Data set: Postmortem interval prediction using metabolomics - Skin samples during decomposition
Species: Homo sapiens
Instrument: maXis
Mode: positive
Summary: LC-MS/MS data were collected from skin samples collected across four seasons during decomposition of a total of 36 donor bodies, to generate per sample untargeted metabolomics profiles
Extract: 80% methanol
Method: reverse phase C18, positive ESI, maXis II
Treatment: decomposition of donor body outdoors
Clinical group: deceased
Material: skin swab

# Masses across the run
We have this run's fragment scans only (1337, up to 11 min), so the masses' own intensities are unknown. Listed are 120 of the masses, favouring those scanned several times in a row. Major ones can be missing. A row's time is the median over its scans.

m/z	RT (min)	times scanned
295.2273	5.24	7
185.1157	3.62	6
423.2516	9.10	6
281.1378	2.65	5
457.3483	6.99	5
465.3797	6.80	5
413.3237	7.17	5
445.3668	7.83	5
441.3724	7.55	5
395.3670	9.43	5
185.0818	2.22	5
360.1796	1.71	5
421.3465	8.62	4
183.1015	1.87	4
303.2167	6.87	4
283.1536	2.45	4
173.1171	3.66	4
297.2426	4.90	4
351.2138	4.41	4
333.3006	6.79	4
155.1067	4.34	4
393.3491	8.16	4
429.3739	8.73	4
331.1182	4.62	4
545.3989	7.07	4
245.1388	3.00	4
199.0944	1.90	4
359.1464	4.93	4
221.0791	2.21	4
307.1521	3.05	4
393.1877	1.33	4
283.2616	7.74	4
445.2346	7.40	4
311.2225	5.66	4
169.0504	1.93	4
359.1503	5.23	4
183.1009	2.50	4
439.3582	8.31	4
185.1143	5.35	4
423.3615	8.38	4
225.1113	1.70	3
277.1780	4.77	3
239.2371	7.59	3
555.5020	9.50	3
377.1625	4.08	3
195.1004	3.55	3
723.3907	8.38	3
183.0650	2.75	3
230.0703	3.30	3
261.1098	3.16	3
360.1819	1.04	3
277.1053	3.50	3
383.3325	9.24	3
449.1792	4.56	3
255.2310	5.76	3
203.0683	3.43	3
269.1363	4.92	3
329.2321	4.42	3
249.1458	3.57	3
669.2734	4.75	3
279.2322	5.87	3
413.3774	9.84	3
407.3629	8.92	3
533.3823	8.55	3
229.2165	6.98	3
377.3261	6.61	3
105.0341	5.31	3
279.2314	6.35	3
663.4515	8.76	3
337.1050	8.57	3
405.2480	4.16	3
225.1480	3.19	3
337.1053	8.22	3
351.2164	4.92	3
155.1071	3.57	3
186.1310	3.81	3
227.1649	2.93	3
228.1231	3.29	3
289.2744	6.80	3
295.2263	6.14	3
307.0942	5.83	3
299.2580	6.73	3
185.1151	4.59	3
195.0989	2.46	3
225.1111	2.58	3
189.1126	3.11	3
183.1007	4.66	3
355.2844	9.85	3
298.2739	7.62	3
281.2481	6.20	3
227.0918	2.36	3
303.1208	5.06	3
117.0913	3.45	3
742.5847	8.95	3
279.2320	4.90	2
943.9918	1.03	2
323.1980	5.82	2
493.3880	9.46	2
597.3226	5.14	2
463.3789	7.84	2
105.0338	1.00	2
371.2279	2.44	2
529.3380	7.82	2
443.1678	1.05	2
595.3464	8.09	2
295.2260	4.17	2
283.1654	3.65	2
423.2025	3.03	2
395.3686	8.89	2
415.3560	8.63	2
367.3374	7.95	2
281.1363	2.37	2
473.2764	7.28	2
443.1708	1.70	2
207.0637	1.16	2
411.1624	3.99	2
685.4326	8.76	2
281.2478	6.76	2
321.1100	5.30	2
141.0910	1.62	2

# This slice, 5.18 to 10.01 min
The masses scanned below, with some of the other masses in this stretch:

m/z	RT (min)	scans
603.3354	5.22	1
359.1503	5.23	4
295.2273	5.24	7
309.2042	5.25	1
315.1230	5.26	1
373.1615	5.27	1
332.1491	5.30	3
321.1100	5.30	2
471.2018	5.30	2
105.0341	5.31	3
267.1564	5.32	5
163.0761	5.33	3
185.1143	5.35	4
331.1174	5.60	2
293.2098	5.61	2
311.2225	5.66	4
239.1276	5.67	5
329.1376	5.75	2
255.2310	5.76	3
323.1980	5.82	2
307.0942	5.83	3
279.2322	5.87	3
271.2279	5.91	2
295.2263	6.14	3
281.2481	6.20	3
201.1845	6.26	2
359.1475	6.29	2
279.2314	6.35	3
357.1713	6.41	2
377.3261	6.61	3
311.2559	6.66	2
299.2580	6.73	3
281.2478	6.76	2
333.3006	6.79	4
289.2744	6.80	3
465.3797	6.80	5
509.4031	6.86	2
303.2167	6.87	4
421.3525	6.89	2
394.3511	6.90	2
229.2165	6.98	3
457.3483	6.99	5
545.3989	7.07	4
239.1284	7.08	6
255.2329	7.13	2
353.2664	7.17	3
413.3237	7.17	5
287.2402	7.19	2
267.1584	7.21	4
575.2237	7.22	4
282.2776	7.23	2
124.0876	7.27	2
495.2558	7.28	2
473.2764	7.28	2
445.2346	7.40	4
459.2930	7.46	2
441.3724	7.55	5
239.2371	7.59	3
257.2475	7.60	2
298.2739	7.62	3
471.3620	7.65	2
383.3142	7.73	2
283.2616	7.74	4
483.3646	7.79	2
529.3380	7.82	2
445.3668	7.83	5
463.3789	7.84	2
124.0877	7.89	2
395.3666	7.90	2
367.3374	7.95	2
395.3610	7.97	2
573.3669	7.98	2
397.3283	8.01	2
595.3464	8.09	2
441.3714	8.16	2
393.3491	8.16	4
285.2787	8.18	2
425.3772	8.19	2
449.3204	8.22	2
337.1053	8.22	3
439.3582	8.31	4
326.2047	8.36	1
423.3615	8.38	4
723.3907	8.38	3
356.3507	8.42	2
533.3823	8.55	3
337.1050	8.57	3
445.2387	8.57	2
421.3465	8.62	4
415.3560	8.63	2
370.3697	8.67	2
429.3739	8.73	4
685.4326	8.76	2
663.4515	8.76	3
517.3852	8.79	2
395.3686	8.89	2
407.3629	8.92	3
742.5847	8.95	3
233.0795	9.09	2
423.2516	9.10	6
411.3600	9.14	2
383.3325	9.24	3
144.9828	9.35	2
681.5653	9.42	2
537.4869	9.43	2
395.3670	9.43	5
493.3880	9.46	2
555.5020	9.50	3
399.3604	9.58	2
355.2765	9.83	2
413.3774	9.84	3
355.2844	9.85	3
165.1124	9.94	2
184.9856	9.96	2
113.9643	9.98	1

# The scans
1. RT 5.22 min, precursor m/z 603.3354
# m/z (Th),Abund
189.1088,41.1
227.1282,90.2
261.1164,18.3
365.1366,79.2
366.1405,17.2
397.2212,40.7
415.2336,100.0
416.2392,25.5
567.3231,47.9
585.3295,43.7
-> Ion formula probably C30H51O12+.
Fragment ions: m/z 227.1282 C12H19O4+; m/z 397.2212 C21H33O7+; m/z 415.2336 C21H35O8+; m/z 567.3231 C30H47O10+ (2 H2O lost); m/z 585.3295 C30H49O11+ (H2O lost)

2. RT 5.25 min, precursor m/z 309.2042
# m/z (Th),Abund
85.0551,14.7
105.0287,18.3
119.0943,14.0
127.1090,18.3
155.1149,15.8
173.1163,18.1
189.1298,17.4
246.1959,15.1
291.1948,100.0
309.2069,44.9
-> Ion formula probably C18H29O4+. A better scan would help confirm this.

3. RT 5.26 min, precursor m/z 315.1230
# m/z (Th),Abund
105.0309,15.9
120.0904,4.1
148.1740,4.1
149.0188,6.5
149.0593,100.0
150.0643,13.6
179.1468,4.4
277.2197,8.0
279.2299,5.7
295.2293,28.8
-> Likely Diethylene glycol dibenzoate, O=C(OCCOCCOC(=O)c1ccccc1)c1ccccc1 (C18H18O5, [M+H]+). A better scan would help confirm this. (p = 0.83).
Fragment ions: m/z 149.0593 C9H9O2+
Candidates for C18H18O5 [M+H]+, with the chance of each: Diethylene glycol dibenzoate, O=C(OCCOCCOC(=O)c1ccccc1)c1ccccc1, p=83%; none of these, p=17%

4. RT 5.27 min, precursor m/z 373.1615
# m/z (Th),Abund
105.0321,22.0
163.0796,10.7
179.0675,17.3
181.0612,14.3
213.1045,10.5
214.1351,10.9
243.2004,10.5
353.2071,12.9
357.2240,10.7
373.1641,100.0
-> Ion formula probably C19H26NaO6+.

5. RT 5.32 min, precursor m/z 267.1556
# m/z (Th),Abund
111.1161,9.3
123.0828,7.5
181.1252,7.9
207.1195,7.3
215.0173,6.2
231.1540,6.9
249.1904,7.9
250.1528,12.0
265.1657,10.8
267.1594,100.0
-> Ion formula probably C15H23O4+. A better scan would help confirm this.

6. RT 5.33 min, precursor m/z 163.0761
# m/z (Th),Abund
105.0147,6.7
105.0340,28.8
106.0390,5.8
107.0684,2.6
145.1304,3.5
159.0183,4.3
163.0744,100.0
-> C10H11O2+; most likely C10H10O2 as [M+H]+. No structure assigned. (p = 0.86).
Fragment ions: m/z 105.0340 C7H5O+ (C3H6O lost); m/z 163.0744 precursor
Candidates for C10H10O2 [M+H]+, with the chance of each: Benzoylacetone, CC(=O)CC(=O)c1ccccc1, p=41%; Allyl benzoate, C=CCOC(=O)c1ccccc1, p=16%; none of these, p=43%

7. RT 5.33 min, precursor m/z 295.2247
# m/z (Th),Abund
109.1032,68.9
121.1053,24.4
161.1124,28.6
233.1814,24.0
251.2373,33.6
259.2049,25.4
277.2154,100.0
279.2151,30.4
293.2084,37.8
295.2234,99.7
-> Ion formula probably C18H31O3+. Much of the strong signal is not assigned to this ion.

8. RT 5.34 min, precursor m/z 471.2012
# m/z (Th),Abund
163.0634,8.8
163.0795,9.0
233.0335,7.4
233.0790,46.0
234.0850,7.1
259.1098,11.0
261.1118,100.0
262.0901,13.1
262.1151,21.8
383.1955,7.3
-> C24H32NaO8+; most likely C24H32O8 as [M+Na]+. No structure assigned. A better scan would help confirm this. (p = 0.73)

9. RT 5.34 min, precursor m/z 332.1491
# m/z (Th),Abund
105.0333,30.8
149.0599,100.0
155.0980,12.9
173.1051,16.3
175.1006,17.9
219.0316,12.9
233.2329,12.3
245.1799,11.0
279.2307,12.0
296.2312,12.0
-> Ion formula probably C18H22NO5+. (p = 0.59).
Fragment ions: m/z 105.0333 C7H5O+; m/z 149.0599 C9H9O2+

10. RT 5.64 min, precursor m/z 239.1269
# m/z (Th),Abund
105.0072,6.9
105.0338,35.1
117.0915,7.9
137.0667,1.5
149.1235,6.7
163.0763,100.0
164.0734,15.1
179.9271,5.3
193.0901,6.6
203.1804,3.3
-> C13H19O4+; most likely C13H18O4 as [M+H]+. No structure assigned. (p = 0.98).
Fragment ions: m/z 105.0338 C7H5O+; m/z 117.0915 C6H13O2+; m/z 163.0763 C10H11O2+ (C3H8O2 lost)

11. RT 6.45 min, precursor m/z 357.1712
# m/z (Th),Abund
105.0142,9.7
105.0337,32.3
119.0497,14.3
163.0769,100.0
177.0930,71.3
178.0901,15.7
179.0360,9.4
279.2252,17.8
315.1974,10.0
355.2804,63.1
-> C21H25O5+; most likely C21H24O5 as [M+H]+. No structure assigned. (p = 0.93). Class: Benzene and substituted derivatives.
Fragment ions: m/z 105.0337 C7H5O+; m/z 119.0497 C8H7O+; m/z 163.0769 C10H11O2+; m/z 177.0930 C11H13O2+; m/z 179.0360 C9H7O4+

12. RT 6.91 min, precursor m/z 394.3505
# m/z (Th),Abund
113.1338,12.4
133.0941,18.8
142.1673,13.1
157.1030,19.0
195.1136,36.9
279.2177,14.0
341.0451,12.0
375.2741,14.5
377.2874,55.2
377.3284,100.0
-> The ion is C21H48NO5+. A better scan would help confirm this. Much of the strong signal is not assigned to this ion.

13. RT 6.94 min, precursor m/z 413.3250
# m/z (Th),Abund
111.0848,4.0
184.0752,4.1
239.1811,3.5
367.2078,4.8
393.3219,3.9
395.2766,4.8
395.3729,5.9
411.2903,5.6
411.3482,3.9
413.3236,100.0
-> Neutral losses: HF to 393.3219. No formula scored well. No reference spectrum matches.

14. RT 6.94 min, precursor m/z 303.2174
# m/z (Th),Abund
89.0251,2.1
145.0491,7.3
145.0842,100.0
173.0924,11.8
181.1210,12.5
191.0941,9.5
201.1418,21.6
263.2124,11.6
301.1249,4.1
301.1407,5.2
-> Ion formula probably C16H31O5+. A better scan would help confirm this. Much of the strong signal is not assigned to this ion.

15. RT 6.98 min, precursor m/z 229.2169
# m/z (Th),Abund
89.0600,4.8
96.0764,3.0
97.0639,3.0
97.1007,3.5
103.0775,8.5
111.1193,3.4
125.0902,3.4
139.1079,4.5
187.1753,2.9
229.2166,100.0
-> The ion is C14H29O2+. A better scan would help confirm this.

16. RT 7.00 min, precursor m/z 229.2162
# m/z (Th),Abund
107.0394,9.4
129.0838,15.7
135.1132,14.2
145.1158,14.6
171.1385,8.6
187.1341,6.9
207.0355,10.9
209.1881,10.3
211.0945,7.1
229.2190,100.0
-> The ion is C14H29O2+. A better scan would help confirm this.

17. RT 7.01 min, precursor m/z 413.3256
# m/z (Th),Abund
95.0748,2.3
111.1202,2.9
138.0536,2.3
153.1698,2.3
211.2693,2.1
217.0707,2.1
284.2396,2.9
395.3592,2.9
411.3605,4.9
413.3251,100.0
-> Ion formula probably C24H45O5+. A better scan would help confirm this.

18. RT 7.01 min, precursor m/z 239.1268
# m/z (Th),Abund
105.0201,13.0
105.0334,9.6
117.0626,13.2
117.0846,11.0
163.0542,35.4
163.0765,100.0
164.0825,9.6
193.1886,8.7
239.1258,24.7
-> C13H19O4+; most likely C13H18O4 as [M+H]+. No structure assigned. A better scan would help confirm this. (p = 0.93).
Fragment ions: m/z 105.0334 C7H5O+; m/z 163.0765 C10H11O2+ (C3H8O2 lost); m/z 239.1258 precursor
Candidates for C13H18O4 [M+H]+, with the chance of each: 1-(2-hydroxypropoxy)propan-2-yl benzoate, CC(O)COCC(C)OC(=O)c1ccccc1, p=17%; 1-(1-hydroxypropan-2-yloxy)propan-2-yl benzoate, CC(CO)OCC(C)OC(=O)c1ccccc1, p=8%; 2-(2-hydroxypropoxy)propyl benzoate, CC(O)COC(C)COC(=O)c1ccccc1, p=8%; 3-(3-hydroxypropoxy)propyl benzoate, O=C(OCCCOCCCO)c1ccccc1, p=5%; 2-(1-hydroxypropan-2-yloxy)propyl benzoate, CC(CO)OC(C)COC(=O)c1ccccc1, p=4%; none of these, p=58%

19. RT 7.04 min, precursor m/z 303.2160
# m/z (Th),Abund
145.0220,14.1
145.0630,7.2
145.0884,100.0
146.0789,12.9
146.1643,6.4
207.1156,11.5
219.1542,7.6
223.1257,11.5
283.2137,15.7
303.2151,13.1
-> Ion formula probably C16H31O5+. A better scan would help confirm this. Much of the strong signal is not assigned to this ion.

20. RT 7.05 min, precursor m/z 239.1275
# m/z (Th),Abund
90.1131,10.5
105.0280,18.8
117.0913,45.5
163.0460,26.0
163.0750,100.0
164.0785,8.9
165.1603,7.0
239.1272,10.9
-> C13H19O4+; most likely C13H18O4 as [M+H]+. No structure assigned. (p = 0.93). Class: Benzene and substituted derivatives. A better scan would help confirm this.
Fragment ions: m/z 117.0913 C6H13O2+; m/z 163.0750 C10H11O2+ (C3H8O2 lost); m/z 239.1272 precursor

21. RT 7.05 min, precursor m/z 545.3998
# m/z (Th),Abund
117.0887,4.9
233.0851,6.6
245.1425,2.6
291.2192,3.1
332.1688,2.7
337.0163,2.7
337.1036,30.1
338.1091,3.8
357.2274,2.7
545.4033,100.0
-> Ion formula probably C28H58NaO8+. This ion alone may not settle the call.

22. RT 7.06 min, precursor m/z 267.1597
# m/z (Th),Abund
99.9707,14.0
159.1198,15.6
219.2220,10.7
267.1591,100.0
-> Ion formula probably C15H23O4+. A better scan would help confirm this.

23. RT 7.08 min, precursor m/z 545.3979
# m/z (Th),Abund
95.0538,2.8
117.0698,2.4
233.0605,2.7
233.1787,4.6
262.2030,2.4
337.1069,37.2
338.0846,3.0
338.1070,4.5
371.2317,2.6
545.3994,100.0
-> Ion formula probably C28H58NaO8+. This ion alone may not settle the call.

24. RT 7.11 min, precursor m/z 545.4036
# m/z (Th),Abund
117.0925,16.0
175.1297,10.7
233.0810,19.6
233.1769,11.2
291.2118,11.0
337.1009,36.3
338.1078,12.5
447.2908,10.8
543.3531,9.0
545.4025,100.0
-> Ion formula probably C28H58NaO8+. This ion alone may not settle the call.

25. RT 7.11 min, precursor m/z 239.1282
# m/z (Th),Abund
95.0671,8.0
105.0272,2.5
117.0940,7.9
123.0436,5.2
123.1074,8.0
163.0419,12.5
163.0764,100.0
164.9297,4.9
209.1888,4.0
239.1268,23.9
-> C13H19O4+; most likely C13H18O4 as [M+H]+. No structure assigned. (p = 0.93). Class: Benzene and substituted derivatives. A better scan would help confirm this.
Fragment ions: m/z 123.0436 C7H7O2+; m/z 163.0764 C10H11O2+ (C3H8O2 lost); m/z 239.1268 precursor

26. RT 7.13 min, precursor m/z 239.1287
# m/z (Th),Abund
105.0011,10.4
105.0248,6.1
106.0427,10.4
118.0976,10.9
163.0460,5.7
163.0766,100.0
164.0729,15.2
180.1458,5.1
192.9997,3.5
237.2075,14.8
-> C13H19O4+; most likely C13H18O4 as [M+H]+. No structure assigned. (p = 0.84). Class: Benzene and substituted derivatives. A better scan would help confirm this.
Fragment ions: m/z 163.0766 C10H11O2+ (C3H8O2 lost)
Candidates for C13H18O4 [M+H]+, with the chance of each: 1-(2-hydroxypropoxy)propan-2-yl benzoate, CC(O)COCC(C)OC(=O)c1ccccc1, p=28%; 1-(1-hydroxypropan-2-yloxy)propan-2-yl benzoate, CC(CO)OCC(C)OC(=O)c1ccccc1, p=6%; none of these, p=66%

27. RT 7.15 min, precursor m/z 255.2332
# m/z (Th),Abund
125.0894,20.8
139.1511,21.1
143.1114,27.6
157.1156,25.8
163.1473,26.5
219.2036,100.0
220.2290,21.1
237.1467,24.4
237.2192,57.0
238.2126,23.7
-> The ion is C16H31O2+. A better scan would help confirm this. Much of the strong signal is not assigned to this ion.

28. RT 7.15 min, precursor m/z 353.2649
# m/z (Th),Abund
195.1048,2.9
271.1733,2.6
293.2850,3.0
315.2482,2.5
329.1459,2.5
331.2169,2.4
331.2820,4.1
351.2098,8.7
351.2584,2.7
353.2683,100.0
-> The ion is C19H38NaO4+. This ion alone may not settle the call.

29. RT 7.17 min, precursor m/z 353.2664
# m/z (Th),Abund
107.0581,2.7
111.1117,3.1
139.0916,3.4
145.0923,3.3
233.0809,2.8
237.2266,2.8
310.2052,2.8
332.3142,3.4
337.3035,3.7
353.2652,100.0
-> The ion is C19H38NaO4+. This ion alone may not settle the call.

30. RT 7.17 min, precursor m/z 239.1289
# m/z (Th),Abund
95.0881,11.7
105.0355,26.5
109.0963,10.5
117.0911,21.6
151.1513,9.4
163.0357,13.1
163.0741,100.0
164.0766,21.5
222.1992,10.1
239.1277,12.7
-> C13H19O4+; most likely C13H18O4 as [M+H]+. No structure assigned. (p = 0.84). Class: Benzene and substituted derivatives. A better scan would help confirm this.
Fragment ions: m/z 117.0911 C6H13O2+; m/z 163.0741 C10H11O2+ (C3H8O2 lost); m/z 239.1277 precursor
Candidates for C13H18O4 [M+H]+, with the chance of each: 1-(2-hydroxypropoxy)propan-2-yl benzoate, CC(O)COCC(C)OC(=O)c1ccccc1, p=28%; 1-(1-hydroxypropan-2-yloxy)propan-2-yl benzoate, CC(CO)OCC(C)OC(=O)c1ccccc1, p=6%; none of these, p=66%

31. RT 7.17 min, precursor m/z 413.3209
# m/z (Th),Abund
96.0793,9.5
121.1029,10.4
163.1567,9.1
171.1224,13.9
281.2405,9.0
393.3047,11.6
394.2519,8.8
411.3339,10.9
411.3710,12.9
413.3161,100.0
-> Fragments with one fitting formula: 163.1567 C6H19N4O+, 121.1029 C9H13+. No formula scored well. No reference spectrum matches.

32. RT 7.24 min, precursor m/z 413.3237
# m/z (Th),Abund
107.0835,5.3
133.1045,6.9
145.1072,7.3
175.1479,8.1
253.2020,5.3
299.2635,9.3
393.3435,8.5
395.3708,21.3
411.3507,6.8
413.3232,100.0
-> Ion formula probably C24H45O5+. A better scan would help confirm this.

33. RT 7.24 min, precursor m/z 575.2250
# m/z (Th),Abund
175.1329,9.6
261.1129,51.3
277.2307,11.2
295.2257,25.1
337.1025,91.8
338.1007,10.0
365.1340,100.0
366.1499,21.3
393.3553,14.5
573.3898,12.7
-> C31H36NaO9+; most likely C31H36O9 as [M+Na]+. No structure assigned. A better scan would help confirm this. (p = 0.74).
Fragment ions: m/z 175.1329 C9H19O3+; m/z 261.1129 C15H17O4+; m/z 337.1025 C18H18NaO5+; m/z 365.1340 C20H22NaO5+

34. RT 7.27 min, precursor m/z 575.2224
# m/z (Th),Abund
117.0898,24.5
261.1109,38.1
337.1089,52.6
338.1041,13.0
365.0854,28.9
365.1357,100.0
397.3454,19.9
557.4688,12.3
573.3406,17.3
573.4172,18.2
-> C31H36NaO9+; most likely C31H36O9 as [M+Na]+. No structure assigned. A better scan would help confirm this. (p = 0.74).
Fragment ions: m/z 117.0898 C6H13O2+; m/z 337.1089 C20H17O5+

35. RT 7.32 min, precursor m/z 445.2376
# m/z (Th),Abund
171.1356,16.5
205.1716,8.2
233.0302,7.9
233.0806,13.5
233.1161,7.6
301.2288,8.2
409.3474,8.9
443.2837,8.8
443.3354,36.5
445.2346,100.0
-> No formula scored well. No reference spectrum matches.

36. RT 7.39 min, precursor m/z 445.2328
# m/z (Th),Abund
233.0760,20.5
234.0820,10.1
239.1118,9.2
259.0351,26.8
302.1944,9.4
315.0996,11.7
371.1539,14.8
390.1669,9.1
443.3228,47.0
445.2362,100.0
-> Ion formula probably C20H39NaO7P+. This spectrum alone may not be enough to confirm it.

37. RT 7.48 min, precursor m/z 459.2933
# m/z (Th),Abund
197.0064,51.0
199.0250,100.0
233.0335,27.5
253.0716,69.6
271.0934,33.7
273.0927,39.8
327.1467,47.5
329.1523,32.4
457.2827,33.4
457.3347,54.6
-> Ion formula probably C24H43O8+. A better scan would help confirm this. Much of the strong signal is not assigned to this ion.

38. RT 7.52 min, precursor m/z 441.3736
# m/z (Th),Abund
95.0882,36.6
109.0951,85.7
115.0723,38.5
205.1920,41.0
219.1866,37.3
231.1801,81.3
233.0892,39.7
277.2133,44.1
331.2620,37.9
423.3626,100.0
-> Ion formula probably C30H49O2+. Much of the strong signal is not assigned to this ion.

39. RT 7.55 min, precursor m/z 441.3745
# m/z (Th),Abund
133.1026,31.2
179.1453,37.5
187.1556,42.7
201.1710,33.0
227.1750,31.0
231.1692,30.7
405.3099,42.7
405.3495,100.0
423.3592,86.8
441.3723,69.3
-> Ion formula probably C30H49O2+. Much of the strong signal is not assigned to this ion.

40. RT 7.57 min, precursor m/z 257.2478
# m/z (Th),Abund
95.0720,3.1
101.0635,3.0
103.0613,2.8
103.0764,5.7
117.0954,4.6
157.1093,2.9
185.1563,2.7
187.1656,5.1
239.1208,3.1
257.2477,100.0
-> Ion formula probably C16H33O2+.

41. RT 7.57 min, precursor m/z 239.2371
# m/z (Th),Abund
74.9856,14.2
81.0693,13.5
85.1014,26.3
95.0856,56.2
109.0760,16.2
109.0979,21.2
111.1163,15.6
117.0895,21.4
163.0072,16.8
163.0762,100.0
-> The ion is C16H31O+. A better scan would help confirm this. Much of the strong signal is not assigned to this ion.

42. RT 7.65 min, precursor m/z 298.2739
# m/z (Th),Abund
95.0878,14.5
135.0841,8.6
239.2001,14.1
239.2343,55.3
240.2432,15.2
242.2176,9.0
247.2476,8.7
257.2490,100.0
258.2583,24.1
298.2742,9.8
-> The ion is C18H36NO2+. (p = 0.93).
Fragment ions: m/z 239.2001 C15H27O2+ (C3H9N lost); m/z 257.2490 C16H33O2+ (C2H3N lost); m/z 298.2742 precursor

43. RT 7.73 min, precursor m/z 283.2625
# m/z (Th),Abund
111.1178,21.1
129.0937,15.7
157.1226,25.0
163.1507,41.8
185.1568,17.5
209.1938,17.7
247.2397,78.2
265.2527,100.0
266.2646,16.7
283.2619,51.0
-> The ion is C18H35O2+. (p = 1.00). Class: Fatty Acyls.
Fragment ions: m/z 111.1178 C8H15+; m/z 157.1226 C9H17O2+; m/z 247.2397 C18H31+ (2 H2O lost); m/z 265.2527 C18H33O+ (H2O lost); m/z 283.2619 precursor

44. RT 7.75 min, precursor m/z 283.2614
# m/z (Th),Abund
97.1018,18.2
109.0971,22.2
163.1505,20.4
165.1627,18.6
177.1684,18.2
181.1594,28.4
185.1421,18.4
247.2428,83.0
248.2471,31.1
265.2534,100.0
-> The ion is C18H35O2+. (p = 0.98).
Fragment ions: m/z 97.1018 C7H13+; m/z 165.1627 C12H21+; m/z 181.1594 C12H21O+; m/z 247.2428 C18H31+ (2 H2O lost); m/z 265.2534 C18H33O+ (H2O lost)

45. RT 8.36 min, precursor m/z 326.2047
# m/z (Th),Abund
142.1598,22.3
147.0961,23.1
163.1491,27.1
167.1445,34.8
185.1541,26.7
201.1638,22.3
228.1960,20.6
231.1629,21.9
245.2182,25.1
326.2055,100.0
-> Fragments with one fitting formula: 163.1491 C12H19+, 142.1598 C9H20N+. No formula scored well. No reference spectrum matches.

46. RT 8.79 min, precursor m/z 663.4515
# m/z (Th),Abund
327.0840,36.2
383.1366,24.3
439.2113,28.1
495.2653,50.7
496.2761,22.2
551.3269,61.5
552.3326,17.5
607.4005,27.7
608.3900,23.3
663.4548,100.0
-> [M+H]+ of C42H63O4P. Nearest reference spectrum Tris(2,4-di-tert-butylphenyl)phosphate, CC(C)(C)c1ccc(OP(=O)(Oc2ccc(C(C)(C)C)cc2C(C)(C)C)Oc2ccc(C(C)(C)C)cc2C(C)(C)C)c(C(C)(C)C)c1; the fit is partial, so an isomer is as likely.
Fragment ions: m/z 383.1366 C22H24O4P+; m/z 495.2653 C30H40O4P+; m/z 551.3269 C34H48O4P+; m/z 663.4548 precursor

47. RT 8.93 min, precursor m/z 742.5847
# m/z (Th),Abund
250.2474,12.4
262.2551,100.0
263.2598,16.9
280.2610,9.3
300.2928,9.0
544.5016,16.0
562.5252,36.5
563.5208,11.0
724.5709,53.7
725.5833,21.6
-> C42H80NO9+; most likely C42H79NO9 as [M+H]+. No structure assigned. (p = 0.95). Class: Sphingolipids.
Fragment ions: m/z 262.2551 C18H32N+; m/z 280.2610 C18H34NO+; m/z 300.2928 C18H38NO2+; m/z 562.5252 C36H68NO3+; m/z 563.5208 C40H67O+; m/z 724.5709 C42H78NO8+ (H2O lost)

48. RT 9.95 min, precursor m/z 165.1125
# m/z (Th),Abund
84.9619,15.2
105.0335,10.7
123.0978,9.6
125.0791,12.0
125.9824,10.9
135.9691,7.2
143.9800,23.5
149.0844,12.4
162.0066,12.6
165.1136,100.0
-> Ion formula probably C8H13N4+. A better scan would help confirm this.

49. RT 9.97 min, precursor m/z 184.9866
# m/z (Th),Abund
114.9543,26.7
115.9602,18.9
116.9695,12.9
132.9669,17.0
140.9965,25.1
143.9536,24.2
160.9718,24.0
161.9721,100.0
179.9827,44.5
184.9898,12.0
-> Likely inorganic or metal-containing ion. A better scan would help confirm this. (p = 0.78)

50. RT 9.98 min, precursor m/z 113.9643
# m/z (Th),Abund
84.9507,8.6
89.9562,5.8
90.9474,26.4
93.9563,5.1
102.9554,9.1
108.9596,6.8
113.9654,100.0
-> Likely inorganic or metal-containing ion. (p = 0.80)

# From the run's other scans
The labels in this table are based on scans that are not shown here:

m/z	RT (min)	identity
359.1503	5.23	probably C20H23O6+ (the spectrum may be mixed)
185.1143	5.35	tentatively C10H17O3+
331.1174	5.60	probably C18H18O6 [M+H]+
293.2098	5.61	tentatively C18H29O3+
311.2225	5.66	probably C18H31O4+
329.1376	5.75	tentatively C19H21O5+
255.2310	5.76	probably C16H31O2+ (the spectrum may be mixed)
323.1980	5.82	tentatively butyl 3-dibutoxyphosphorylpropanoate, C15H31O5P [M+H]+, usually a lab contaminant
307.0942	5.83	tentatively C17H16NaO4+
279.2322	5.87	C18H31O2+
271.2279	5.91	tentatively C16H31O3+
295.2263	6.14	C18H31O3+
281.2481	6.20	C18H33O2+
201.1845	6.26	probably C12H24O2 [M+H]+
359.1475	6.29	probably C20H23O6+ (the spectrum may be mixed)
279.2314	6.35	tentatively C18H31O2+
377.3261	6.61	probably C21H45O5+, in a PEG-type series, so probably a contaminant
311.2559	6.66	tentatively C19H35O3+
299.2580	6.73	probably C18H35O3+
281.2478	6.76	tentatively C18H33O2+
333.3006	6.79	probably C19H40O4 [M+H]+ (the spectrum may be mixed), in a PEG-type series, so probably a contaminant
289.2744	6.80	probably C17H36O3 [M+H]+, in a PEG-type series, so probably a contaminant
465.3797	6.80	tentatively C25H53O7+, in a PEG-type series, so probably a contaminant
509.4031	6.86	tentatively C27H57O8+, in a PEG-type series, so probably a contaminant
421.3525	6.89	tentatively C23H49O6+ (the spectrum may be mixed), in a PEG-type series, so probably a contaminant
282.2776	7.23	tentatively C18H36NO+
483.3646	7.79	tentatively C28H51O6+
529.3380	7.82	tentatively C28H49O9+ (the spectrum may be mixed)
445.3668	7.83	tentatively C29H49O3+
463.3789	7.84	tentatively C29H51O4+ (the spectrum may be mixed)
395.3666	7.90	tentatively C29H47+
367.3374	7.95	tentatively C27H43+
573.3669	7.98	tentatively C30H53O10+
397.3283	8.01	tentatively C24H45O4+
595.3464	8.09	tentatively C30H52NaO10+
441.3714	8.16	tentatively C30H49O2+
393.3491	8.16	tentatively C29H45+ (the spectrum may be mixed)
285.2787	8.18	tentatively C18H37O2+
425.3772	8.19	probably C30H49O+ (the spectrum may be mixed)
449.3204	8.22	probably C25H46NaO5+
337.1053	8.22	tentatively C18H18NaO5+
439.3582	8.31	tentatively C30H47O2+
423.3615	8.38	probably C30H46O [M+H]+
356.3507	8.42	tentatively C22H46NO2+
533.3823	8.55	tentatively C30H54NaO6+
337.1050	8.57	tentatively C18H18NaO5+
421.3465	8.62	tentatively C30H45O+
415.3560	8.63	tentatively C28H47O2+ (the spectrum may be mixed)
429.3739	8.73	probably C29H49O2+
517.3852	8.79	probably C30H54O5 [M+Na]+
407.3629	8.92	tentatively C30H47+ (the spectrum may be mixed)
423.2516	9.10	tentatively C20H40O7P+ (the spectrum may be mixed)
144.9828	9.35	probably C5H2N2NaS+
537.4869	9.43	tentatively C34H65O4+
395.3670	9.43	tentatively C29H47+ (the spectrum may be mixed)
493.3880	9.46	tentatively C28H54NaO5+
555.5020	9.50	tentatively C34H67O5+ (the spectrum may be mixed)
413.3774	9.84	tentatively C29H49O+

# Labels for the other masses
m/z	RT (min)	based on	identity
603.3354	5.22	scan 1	tentatively C30H51O12+
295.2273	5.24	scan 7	tentatively C18H31O3+ (the spectrum may be mixed)
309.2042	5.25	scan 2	tentatively C18H29O4+
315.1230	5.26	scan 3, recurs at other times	likely Diethylene glycol dibenzoate, C18H18O5 [M+H]+, usually a lab contaminant (perhaps background, or a peak's tail)
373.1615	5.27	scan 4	tentatively C19H26NaO6+
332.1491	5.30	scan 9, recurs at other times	tentatively C18H22NO5+ (perhaps background, or a peak's tail)
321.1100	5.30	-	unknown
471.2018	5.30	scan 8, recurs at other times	probably C24H32O8 [M+Na]+ (perhaps background, or a peak's tail)
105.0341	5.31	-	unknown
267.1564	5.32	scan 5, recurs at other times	tentatively C15H23O4+ (perhaps background, or a peak's tail)
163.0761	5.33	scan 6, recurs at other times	probably C10H10O2 [M+H]+ (perhaps background, or a peak's tail)
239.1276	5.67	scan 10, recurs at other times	probably C13H18O4 [M+H]+ (perhaps background, or a peak's tail)
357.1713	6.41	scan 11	probably C21H24O5 [M+H]+
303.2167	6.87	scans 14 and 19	tentatively C16H31O5+ (the spectrum may be mixed)
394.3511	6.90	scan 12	probably C21H48NO5+ (the spectrum may be mixed)
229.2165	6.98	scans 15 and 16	probably C14H29O2+
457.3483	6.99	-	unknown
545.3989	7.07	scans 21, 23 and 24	tentatively C28H58NaO8+
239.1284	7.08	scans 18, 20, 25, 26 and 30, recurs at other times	probably C13H18O4 [M+H]+ (perhaps background, or a peak's tail)
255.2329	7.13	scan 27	probably C16H31O2+ (the spectrum may be mixed)
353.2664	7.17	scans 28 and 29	probably C19H38NaO4+
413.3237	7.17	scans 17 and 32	tentatively C24H45O5+
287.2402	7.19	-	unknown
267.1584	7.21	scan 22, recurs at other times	tentatively C15H23O4+ (perhaps background, or a peak's tail)
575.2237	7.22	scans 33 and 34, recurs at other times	probably C31H36O9 [M+Na]+ (perhaps background, or a peak's tail)
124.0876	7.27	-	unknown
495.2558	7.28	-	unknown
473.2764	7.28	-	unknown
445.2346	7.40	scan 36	tentatively C20H39NaO7P+
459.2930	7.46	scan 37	tentatively C24H43O8+ (the spectrum may be mixed)
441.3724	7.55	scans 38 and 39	tentatively C30H49O2+ (the spectrum may be mixed)
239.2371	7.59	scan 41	probably C16H31O+ (the spectrum may be mixed)
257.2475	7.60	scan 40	tentatively C16H33O2+
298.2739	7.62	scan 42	C18H36NO2+
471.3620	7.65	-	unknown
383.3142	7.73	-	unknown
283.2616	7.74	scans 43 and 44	C18H35O2+
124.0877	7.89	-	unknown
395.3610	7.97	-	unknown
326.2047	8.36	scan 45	unknown
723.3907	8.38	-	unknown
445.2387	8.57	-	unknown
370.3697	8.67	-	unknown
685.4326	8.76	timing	probably [M+Na]+ of the molecule that gives 663.4515 (tentatively Tris(2,4-di-tert-butylphenyl)phosphate or an isomer), usually a lab contaminant
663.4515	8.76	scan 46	tentatively Tris(2,4-di-tert-butylphenyl)phosphate or an isomer, C42H63O4P [M+H]+, usually a lab contaminant
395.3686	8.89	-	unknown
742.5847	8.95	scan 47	probably C42H79NO9 [M+H]+
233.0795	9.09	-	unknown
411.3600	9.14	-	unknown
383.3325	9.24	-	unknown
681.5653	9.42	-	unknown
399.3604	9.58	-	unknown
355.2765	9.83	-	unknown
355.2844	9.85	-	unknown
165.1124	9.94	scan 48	tentatively C8H13N4+
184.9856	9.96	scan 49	probably an inorganic or metal-containing ion
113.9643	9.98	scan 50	probably an inorganic or metal-containing ion

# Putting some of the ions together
- At 8.76 min, 2 masses probably come from one molecule, tentatively Tris(2,4-di-tert-butylphenyl)phosphate or an isomer (C42H63O4P), usually a lab contaminant: 663.4515 [M+H]+ and 685.4326 [M+Na]+.